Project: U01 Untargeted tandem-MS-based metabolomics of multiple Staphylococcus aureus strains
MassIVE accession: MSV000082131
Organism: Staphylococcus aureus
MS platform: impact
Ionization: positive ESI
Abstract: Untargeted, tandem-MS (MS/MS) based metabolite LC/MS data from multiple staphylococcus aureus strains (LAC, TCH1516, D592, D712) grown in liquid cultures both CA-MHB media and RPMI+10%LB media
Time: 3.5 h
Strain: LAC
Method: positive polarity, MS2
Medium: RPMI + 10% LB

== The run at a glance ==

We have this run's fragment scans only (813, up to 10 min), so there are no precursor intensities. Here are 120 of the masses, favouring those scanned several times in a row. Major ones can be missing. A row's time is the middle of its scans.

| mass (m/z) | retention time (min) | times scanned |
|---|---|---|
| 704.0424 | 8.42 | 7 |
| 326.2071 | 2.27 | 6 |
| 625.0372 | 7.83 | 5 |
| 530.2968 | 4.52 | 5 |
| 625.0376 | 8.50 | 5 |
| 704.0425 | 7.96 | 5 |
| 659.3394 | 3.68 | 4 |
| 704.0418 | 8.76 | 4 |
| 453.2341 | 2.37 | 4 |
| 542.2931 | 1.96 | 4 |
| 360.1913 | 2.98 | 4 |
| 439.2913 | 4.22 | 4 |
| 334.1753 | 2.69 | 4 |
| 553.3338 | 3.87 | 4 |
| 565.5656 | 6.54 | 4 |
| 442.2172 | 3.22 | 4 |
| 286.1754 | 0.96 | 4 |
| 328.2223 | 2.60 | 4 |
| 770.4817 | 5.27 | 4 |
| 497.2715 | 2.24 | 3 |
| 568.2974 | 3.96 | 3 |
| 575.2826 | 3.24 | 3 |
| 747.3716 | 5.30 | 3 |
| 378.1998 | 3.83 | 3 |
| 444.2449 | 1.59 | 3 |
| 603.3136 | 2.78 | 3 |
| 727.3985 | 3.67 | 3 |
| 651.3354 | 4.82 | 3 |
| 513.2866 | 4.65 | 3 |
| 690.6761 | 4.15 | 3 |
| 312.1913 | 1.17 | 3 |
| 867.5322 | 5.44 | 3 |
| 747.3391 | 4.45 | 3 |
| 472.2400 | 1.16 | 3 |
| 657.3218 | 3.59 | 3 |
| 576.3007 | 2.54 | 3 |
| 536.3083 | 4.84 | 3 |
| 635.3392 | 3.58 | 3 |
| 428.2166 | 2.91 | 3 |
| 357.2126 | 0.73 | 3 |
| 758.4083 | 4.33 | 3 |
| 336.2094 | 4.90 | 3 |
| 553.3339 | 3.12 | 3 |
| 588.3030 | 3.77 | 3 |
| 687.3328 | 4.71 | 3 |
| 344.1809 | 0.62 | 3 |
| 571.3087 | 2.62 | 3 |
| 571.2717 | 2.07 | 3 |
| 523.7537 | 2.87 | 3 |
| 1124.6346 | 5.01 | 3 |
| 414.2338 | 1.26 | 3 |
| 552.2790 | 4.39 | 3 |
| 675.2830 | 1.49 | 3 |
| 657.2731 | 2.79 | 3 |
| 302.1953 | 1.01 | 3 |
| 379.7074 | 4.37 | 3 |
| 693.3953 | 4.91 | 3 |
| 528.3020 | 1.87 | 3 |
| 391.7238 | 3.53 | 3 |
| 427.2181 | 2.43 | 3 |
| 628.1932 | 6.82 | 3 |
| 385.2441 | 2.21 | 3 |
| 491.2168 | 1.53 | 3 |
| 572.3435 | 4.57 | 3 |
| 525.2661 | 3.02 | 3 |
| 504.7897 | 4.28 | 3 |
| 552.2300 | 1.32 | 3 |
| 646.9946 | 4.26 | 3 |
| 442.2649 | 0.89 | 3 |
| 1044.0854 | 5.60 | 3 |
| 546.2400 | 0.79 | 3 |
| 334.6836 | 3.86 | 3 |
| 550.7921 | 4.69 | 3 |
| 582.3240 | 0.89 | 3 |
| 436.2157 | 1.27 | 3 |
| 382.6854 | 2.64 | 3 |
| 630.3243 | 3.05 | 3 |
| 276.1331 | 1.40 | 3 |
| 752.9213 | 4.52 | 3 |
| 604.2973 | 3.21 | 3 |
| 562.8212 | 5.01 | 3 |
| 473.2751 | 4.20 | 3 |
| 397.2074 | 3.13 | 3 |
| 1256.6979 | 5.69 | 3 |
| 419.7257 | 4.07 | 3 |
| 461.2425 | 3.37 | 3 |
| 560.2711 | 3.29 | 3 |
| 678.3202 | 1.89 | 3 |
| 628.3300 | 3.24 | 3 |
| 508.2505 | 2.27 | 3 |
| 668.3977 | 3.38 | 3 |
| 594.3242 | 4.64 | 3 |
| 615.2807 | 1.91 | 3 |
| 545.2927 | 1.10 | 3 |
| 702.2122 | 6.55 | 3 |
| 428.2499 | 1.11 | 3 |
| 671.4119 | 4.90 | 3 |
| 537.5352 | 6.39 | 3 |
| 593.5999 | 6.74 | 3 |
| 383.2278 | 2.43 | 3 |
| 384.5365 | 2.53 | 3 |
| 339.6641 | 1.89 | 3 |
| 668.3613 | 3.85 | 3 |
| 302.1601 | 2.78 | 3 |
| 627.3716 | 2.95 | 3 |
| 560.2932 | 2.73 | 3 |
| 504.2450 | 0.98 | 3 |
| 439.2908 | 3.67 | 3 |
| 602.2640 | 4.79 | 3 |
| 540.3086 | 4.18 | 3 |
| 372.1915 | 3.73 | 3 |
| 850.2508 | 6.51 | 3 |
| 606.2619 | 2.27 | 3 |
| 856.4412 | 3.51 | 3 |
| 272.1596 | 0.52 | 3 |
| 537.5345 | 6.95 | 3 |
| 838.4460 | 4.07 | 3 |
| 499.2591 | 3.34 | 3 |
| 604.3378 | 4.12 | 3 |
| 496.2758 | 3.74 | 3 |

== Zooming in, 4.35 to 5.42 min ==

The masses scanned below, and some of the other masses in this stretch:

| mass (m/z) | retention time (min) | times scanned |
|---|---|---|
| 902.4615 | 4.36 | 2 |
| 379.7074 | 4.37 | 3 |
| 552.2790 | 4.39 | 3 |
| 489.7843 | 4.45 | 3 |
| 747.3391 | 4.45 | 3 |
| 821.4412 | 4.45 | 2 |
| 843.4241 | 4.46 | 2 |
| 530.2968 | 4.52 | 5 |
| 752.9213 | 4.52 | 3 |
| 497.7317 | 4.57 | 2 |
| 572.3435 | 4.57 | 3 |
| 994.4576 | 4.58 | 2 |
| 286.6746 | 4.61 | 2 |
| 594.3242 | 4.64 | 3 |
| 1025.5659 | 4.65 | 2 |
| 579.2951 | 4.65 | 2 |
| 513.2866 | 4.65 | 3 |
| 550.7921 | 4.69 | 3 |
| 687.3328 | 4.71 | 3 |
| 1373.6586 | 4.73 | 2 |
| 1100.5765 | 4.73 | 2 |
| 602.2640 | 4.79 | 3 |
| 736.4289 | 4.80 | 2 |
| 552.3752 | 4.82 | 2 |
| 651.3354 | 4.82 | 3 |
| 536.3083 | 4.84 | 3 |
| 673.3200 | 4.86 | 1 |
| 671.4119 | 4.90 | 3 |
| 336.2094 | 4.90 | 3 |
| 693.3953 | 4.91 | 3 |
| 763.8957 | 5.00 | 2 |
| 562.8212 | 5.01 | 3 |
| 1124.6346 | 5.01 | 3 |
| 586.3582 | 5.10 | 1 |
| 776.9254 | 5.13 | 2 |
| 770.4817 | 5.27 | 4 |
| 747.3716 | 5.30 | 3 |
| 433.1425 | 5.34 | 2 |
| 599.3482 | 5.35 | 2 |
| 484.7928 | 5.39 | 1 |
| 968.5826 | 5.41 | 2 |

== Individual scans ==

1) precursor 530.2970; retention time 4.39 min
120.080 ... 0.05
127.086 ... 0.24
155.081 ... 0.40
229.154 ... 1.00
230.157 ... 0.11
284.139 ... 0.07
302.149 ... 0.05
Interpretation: C27H40N5O6+; most likely C27H39N5O6 as [M+H]+. No structure assigned. Class: Polypeptides.
Chance of each structure for C27H39N5O6 [M+H]+:
  0.49 CCC(C)C(NC(=O)C1CCCN1C(=O)C(Cc1ccccc1)NC(=O)C1CCCN1C(=O)CN)C(=O)O
  0.21 CC(C)CC(NC(=O)C1CCCN1C(=O)C(Cc1ccccc1)NC(=O)C1CCCN1C(=O)CN)C(=O)O
  0.30 something else
Peak assignments:
  120.080 C8H10N+
  127.086 C6H11N2O+
  155.081 C7H11N2O2+
  229.154 C11H21N2O3+
  302.149 C16H20N3O3+

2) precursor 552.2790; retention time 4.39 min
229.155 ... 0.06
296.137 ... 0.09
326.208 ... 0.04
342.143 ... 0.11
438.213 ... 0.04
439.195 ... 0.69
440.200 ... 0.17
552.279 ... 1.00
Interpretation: C27H39N5NaO6+; most likely C27H39N5O6 as [M+Na]+. No structure assigned. Class: Polypeptides.
Chance of each structure for C27H39N5O6 [M+Na]+:
  0.48 CCC(C)C(NC(=O)C1CCCN1C(=O)C(Cc1ccccc1)NC(=O)C1CCCN1C(=O)CN)C(=O)O
  0.11 CC(C)CC(NC(=O)C1CCCN1C(=O)C(Cc1ccccc1)NC(=O)C1CCCN1C(=O)CN)C(=O)O
  0.41 something else

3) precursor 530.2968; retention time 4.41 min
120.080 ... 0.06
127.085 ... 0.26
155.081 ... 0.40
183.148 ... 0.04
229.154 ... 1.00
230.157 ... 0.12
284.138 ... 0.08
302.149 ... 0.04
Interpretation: C27H40N5O6+; most likely C27H39N5O6 as [M+H]+. No structure assigned.
Chance of each structure for C27H39N5O6 [M+H]+:
  0.49 CCC(C)C(NC(=O)C1CCCN1C(=O)C(Cc1ccccc1)NC(=O)C1CCCN1C(=O)CN)C(=O)O
  0.21 CC(C)CC(NC(=O)C1CCCN1C(=O)C(Cc1ccccc1)NC(=O)C1CCCN1C(=O)CN)C(=O)O
  0.30 something else
Peak assignments:
  120.080 C8H10N+
  127.085 C6H11N2O+
  155.081 C7H11N2O2+
  183.148 C10H19N2O+
  229.154 C11H21N2O3+
  284.138 C16H18N3O2+
  302.149 C16H20N3O3+

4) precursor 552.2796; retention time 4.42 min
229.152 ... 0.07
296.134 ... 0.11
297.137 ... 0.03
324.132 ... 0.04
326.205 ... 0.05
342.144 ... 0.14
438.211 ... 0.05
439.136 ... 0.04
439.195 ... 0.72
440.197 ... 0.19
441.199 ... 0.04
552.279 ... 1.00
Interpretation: C27H39N5NaO6+; most likely C27H39N5O6 as [M+Na]+. No structure assigned. Class: Polypeptides.
Chance of each structure for C27H39N5O6 [M+Na]+:
  0.48 CCC(C)C(NC(=O)C1CCCN1C(=O)C(Cc1ccccc1)NC(=O)C1CCCN1C(=O)CN)C(=O)O
  0.11 CC(C)CC(NC(=O)C1CCCN1C(=O)C(Cc1ccccc1)NC(=O)C1CCCN1C(=O)CN)C(=O)O
  0.41 something else

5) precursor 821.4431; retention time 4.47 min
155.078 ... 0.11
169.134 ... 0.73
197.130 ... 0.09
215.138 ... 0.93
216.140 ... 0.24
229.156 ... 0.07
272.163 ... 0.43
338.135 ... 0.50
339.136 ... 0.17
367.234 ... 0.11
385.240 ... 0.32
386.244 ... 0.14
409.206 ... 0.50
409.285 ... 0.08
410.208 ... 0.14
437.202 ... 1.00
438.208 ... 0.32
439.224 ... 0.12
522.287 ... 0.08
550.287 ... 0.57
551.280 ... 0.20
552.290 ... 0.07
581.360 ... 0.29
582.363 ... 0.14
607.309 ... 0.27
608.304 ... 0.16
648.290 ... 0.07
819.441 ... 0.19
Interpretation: C38H61N8O12+; most likely C38H60N8O12 as [M+H]+. No structure assigned.
Chance of each structure for C38H60N8O12 [M+H]+:
  0.20 CC(C)CC(NC(=O)C(NC(=O)C1CCCN1C(=O)C(CCC(=O)O)NC(=O)C1CCC(=O)N1)C(C)C)C(=O)NCC(=O)N1CCCC1C(=O)NC(C(=O)O)C(C)C (in silico)
  0.80 something else
Peak assignments:
  169.134 C9H17N2O+
  197.130 C15H17+
  215.138 C10H19N2O3+
  272.163 C17H22NO2+

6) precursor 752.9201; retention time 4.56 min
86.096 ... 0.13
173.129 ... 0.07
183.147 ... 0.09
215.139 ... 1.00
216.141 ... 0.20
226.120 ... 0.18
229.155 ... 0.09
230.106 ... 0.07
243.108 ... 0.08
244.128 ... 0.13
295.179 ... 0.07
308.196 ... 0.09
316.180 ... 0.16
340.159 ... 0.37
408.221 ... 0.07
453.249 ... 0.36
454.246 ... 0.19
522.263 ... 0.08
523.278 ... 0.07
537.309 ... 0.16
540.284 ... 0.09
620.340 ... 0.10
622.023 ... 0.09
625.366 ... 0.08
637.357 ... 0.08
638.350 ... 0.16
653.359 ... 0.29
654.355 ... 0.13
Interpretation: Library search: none. No confident formula. Low-mass fragments fit 86.096 C5H12N+.

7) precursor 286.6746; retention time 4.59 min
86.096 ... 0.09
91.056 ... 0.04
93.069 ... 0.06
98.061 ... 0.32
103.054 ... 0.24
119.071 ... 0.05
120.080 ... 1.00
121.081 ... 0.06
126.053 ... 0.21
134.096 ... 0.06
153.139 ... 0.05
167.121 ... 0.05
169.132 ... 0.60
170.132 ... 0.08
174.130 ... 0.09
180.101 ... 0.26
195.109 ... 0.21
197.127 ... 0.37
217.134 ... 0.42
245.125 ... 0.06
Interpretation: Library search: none. No confident formula. Low-mass fragments fit 86.096 C5H12N+.

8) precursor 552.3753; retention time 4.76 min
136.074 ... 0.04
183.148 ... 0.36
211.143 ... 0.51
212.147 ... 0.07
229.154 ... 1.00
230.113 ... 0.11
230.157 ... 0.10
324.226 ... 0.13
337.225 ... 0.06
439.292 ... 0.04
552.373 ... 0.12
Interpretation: C28H50N5O6+; most likely C28H49N5O6 as [M+H]+. No structure assigned.
Chance of each structure for C28H49N5O6 [M+H]+:
  0.33 CC(C)CC(N)C(=O)N1CCCC1C(=O)NC(CC(C)C)C(=O)N1CCCC1C(=O)NC(CC(C)C)C(=O)O
  0.10 CCC(C)C(N)C(=O)N1CCCC1C(=O)NC(C(=O)N1CCCC1C(=O)NC(C(=O)O)C(C)CC)C(C)CC (in silico)
  0.57 something else
Peak assignments:
  136.074 C8H10NO+
  183.148 C10H19N2O+
  211.143 C11H19N2O2+
  229.154 C11H21N2O3+
  324.226 C17H30N3O3+
  552.373 C28H50N5O6+ (precursor)

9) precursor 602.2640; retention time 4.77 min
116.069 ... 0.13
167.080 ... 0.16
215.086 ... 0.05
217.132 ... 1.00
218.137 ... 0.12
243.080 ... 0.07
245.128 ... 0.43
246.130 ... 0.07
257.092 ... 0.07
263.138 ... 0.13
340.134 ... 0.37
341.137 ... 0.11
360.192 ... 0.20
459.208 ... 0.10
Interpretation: C29H40N5O7S+; most likely C29H39N5O7S as [M+H]+. No structure assigned.
Chance of each structure for C29H39N5O7S [M+H]+:
  0.22 CSCCC(NC(=O)C1CCC(=O)N1)C(=O)N1CCCC1C(=O)NC(Cc1ccccc1)C(=O)N1CCCC1C(=O)O (in silico)
  0.78 something else
Peak assignments:
  116.069 C5H10NO2+
  167.080 C8H11N2O2+
  217.132 C13H17N2O+
  245.128 C14H17N2O2+

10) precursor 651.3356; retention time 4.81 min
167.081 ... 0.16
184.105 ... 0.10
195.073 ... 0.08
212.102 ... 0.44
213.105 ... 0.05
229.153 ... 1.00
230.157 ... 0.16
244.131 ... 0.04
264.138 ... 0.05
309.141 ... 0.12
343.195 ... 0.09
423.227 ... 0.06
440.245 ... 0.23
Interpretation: C30H47N6O10+; most likely C30H46N6O10 as [M+H]+. No structure assigned.
Peak assignments:
  167.081 C8H11N2O2+
  212.102 C9H14N3O3+
  229.153 C11H21N2O3+
  244.131 C15H18NO2+
  264.138 C18H18NO+
  423.227 C25H31N2O4+

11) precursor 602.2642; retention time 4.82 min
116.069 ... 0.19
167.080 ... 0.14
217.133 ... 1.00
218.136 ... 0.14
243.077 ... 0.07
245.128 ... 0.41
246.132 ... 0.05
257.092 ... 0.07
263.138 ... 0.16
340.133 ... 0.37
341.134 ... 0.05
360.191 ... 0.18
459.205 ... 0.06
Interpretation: C29H40N5O7S+; most likely C29H39N5O7S as [M+H]+. No structure assigned.
Chance of each structure for C29H39N5O7S [M+H]+:
  0.22 CSCCC(NC(=O)C1CCC(=O)N1)C(=O)N1CCCC1C(=O)NC(Cc1ccccc1)C(=O)N1CCCC1C(=O)O (in silico)
  0.78 something else
Peak assignments:
  116.069 C5H10NO2+
  167.080 C8H11N2O2+
  217.133 C13H17N2O+
  245.128 C14H17N2O2+
  263.138 C14H19N2O3+

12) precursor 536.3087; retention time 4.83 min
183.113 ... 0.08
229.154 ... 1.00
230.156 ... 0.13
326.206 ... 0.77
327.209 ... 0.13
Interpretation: C26H42N5O7+; most likely C26H41N5O7 as [M+H]+. No structure assigned. Class: Polypeptides.
Chance of each structure for C26H41N5O7 [M+H]+:
  0.10 CCC(C)C(NC(=O)C1CCCN1C(=O)C1CCCN1C(=O)C(NC(=O)C1CCC(=O)N1)C(C)C)C(=O)O (in silico)
  0.06 CC(C)CC(NC(=O)C1CCCN1C(=O)C1CCCN1C(=O)C(NC(=O)C1CCC(=O)N1)C(C)C)C(=O)O (in silico)
  0.84 something else
Peak assignments:
  183.113 C9H15N2O2+
  229.154 C11H21N2O3+
  326.206 C16H28N3O4+

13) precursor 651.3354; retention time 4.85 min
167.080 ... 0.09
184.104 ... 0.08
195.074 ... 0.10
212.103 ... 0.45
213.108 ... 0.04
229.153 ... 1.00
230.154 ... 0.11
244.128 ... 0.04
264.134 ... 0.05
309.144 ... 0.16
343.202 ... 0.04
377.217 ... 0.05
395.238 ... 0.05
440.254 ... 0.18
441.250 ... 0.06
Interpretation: C30H47N6O10+; most likely C30H46N6O10 as [M+H]+. No structure assigned.
Peak assignments:
  167.080 C8H11N2O2+
  229.153 C11H21N2O3+
  244.128 C10H18N3O4+

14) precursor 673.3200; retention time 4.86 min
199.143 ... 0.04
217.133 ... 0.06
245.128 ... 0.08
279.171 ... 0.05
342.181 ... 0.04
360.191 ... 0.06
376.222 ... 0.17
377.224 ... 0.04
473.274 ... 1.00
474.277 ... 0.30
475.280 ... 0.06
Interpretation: Appears at about the same time as scan 10, and together they fit one molecule, C30H46N6O10, as [M+H]+ there and [M+Na]+ here. That would make the ion C30H46N6NaO10+.
Peak assignments:
  217.133 C13H17N2O+

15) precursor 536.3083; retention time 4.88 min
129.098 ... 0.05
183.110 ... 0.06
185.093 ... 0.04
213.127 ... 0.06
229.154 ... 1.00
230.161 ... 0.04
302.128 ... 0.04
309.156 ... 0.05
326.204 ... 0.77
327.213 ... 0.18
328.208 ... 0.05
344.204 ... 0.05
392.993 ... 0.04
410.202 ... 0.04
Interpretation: C26H42N5O7+; most likely C26H41N5O7 as [M+H]+. No structure assigned. Class: Polypeptides.
Chance of each structure for C26H41N5O7 [M+H]+:
  0.10 CCC(C)C(NC(=O)C1CCCN1C(=O)C1CCCN1C(=O)C(NC(=O)C1CCC(=O)N1)C(C)C)C(=O)O (in silico)
  0.06 CC(C)CC(NC(=O)C1CCCN1C(=O)C1CCCN1C(=O)C(NC(=O)C1CCC(=O)N1)C(C)C)C(=O)O (in silico)
  0.84 something else
Peak assignments:
  213.127 C15H17O+
  229.154 C11H21N2O3+
  326.204 C16H28N3O4+

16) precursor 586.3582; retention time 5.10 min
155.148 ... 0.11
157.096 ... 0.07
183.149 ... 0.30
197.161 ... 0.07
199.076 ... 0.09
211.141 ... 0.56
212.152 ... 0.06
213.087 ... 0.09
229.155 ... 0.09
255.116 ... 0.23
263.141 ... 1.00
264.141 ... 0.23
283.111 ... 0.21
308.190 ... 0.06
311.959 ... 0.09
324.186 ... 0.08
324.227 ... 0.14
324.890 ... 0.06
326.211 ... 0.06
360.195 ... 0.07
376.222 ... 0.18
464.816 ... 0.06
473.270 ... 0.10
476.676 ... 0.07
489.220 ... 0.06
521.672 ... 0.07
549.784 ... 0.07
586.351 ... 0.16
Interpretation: Ion formula probably C31H48N5O6+.
Chance of each structure for C31H47N5O6 [M+H]+:
  0.15 CC(C)CC(N)C(=O)N1CCCC1C(=O)NC(CC(C)C)C(=O)N1CCCC1C(=O)NC(Cc1ccccc1)C(=O)O
  0.05 CCC(C)C(NC(=O)C1CCCN1C(=O)C(N)CC(C)C)C(=O)N1CCCC1C(=O)NC(Cc1ccccc1)C(=O)O (in silico)
  0.80 something else
Peak assignments:
  157.096 C7H13N2O2+
  183.149 C10H19N2O+
  229.155 C11H21N2O3+
  255.116 C20H15+
  263.141 C19H19O+
  283.111 C21H15O+
  308.190 C11H26N5O5+
  324.186 C11H26N5O6+
  326.211 C21H28NO2+
  473.270 C25H37N4O5+ (C6H11NO lost)
  586.351 C31H48N5O6+ (precursor)

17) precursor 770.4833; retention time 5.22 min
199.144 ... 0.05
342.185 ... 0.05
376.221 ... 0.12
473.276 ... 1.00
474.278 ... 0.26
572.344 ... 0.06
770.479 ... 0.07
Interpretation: C40H64N7O8+; most likely C40H63N7O8 as [M+H]+. No structure assigned. Class: Polypeptides.
Chance of each structure for C40H63N7O8 [M+H]+:
  0.15 CC(C)CC(NC(=O)C(Cc1ccccc1)NC(=O)C1CCCN1C(=O)C1CCCN1C(=O)C(NC(=O)C(NC(=O)C(N)C(C)C)C(C)C)C(C)C)C(=O)O (in silico)
  0.85 something else
Peak assignments:
  199.144 C10H19N2O2+
  572.344 C30H46N5O6+ (C10H18N2O2 lost)
  770.479 C40H64N7O8+ (precursor)

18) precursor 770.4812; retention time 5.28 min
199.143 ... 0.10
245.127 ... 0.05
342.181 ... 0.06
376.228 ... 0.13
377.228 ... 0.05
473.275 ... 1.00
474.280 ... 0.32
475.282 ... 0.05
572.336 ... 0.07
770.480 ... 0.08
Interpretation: C40H64N7O8+; most likely C40H63N7O8 as [M+H]+. No structure assigned.
Chance of each structure for C40H63N7O8 [M+H]+:
  0.15 CC(C)CC(NC(=O)C(Cc1ccccc1)NC(=O)C1CCCN1C(=O)C1CCCN1C(=O)C(NC(=O)C(NC(=O)C(N)C(C)C)C(C)C)C(C)C)C(=O)O (in silico)
  0.85 something else
Peak assignments:
  199.143 C10H19N2O2+
  245.127 C14H17N2O2+
  770.480 C40H64N7O8+ (precursor)

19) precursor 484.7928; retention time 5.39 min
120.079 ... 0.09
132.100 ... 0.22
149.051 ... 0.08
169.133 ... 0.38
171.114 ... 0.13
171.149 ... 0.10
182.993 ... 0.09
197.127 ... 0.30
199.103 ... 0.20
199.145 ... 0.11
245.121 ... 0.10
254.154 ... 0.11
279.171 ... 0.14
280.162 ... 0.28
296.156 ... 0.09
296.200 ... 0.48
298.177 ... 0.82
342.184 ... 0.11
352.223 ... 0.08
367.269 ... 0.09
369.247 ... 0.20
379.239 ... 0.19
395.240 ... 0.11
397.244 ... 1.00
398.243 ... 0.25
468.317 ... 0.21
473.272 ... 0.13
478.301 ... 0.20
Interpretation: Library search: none. No confident formula. Low-mass fragments fit 171.149 C9H19N2O+.

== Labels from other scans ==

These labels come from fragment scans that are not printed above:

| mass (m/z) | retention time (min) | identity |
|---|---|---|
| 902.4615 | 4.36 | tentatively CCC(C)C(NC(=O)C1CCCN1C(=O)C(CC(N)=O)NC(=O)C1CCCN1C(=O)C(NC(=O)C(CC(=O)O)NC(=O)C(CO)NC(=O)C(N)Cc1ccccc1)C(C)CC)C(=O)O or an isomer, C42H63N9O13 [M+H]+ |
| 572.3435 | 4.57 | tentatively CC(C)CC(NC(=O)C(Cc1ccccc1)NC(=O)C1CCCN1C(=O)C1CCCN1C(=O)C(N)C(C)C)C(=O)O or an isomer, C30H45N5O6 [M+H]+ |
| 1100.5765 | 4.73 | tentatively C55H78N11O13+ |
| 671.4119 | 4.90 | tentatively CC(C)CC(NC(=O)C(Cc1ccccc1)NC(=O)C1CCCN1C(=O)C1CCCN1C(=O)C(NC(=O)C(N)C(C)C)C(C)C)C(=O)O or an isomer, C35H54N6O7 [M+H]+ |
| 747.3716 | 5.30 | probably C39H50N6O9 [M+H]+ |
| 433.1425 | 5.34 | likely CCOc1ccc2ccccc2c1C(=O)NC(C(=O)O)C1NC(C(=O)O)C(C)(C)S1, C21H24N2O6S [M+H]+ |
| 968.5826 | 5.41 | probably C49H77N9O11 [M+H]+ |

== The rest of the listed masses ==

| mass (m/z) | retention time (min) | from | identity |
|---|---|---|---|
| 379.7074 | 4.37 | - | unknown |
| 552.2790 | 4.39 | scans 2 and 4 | probably C27H39N5O6 [M+Na]+ |
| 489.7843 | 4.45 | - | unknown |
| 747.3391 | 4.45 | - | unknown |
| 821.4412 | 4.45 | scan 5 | probably C38H60N8O12 [M+H]+ |
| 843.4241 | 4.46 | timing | probably [M+Na]+ of the molecule that gives 821.4412 (C38H60N8O12) |
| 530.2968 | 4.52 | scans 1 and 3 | probably C27H39N5O6 [M+H]+ |
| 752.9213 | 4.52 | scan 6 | unknown |
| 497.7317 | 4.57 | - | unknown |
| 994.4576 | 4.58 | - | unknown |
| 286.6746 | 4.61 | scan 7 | unknown |
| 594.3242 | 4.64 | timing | probably [M+Na]+ of the molecule that gives 572.3435 (C30H45N5O6) |
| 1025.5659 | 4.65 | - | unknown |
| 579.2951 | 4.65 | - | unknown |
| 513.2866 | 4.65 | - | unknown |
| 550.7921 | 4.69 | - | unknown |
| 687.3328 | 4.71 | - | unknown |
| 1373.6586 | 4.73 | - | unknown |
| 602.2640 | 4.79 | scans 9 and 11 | probably C29H39N5O7S [M+H]+ |
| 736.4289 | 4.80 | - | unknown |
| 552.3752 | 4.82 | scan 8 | probably C28H49N5O6 [M+H]+ |
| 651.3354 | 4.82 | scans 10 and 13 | probably C30H46N6O10 [M+H]+ |
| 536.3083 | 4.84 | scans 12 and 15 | probably C26H41N5O7 [M+H]+ |
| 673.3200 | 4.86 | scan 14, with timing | probably [M+Na]+ of the molecule that gives 651.3354 (C30H46N6O10) |
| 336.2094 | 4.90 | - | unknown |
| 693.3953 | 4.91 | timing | probably [M+Na]+ of the molecule that gives 671.4119 (C35H54N6O7) |
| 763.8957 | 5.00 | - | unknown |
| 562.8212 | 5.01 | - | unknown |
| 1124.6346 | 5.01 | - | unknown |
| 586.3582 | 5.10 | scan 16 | tentatively C31H48N5O6+ |
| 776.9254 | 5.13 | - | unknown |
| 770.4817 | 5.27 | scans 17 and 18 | probably C40H63N7O8 [M+H]+ |
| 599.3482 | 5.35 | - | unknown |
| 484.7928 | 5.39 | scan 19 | unknown |

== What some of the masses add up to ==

- At 4.45 min, 2 masses probably come from one molecule, C38H60N8O12: 821.4412 [M+H]+ and 843.4241 [M+Na]+.
- At 4.57 min, 2 masses probably come from one molecule, tentatively CC(C)CC(NC(=O)C(Cc1ccccc1)NC(=O)C1CCCN1C(=O)C1CCCN1C(=O)C(N)C(C)C)C(=O)O or an isomer (C30H45N5O6): 572.3435 [M+H]+ and 594.3242 [M+Na]+.
- At 4.82 min, 2 masses probably come from one molecule, C30H46N6O10: 651.3354 [M+H]+ and 673.3200 [M+Na]+.
- At 4.90 min, 2 masses probably come from one molecule, tentatively CC(C)CC(NC(=O)C(Cc1ccccc1)NC(=O)C1CCCN1C(=O)C1CCCN1C(=O)C(NC(=O)C(N)C(C)C)C(C)C)C(=O)O or an isomer (C35H54N6O7): 671.4119 [M+H]+ and 693.3953 [M+Na]+.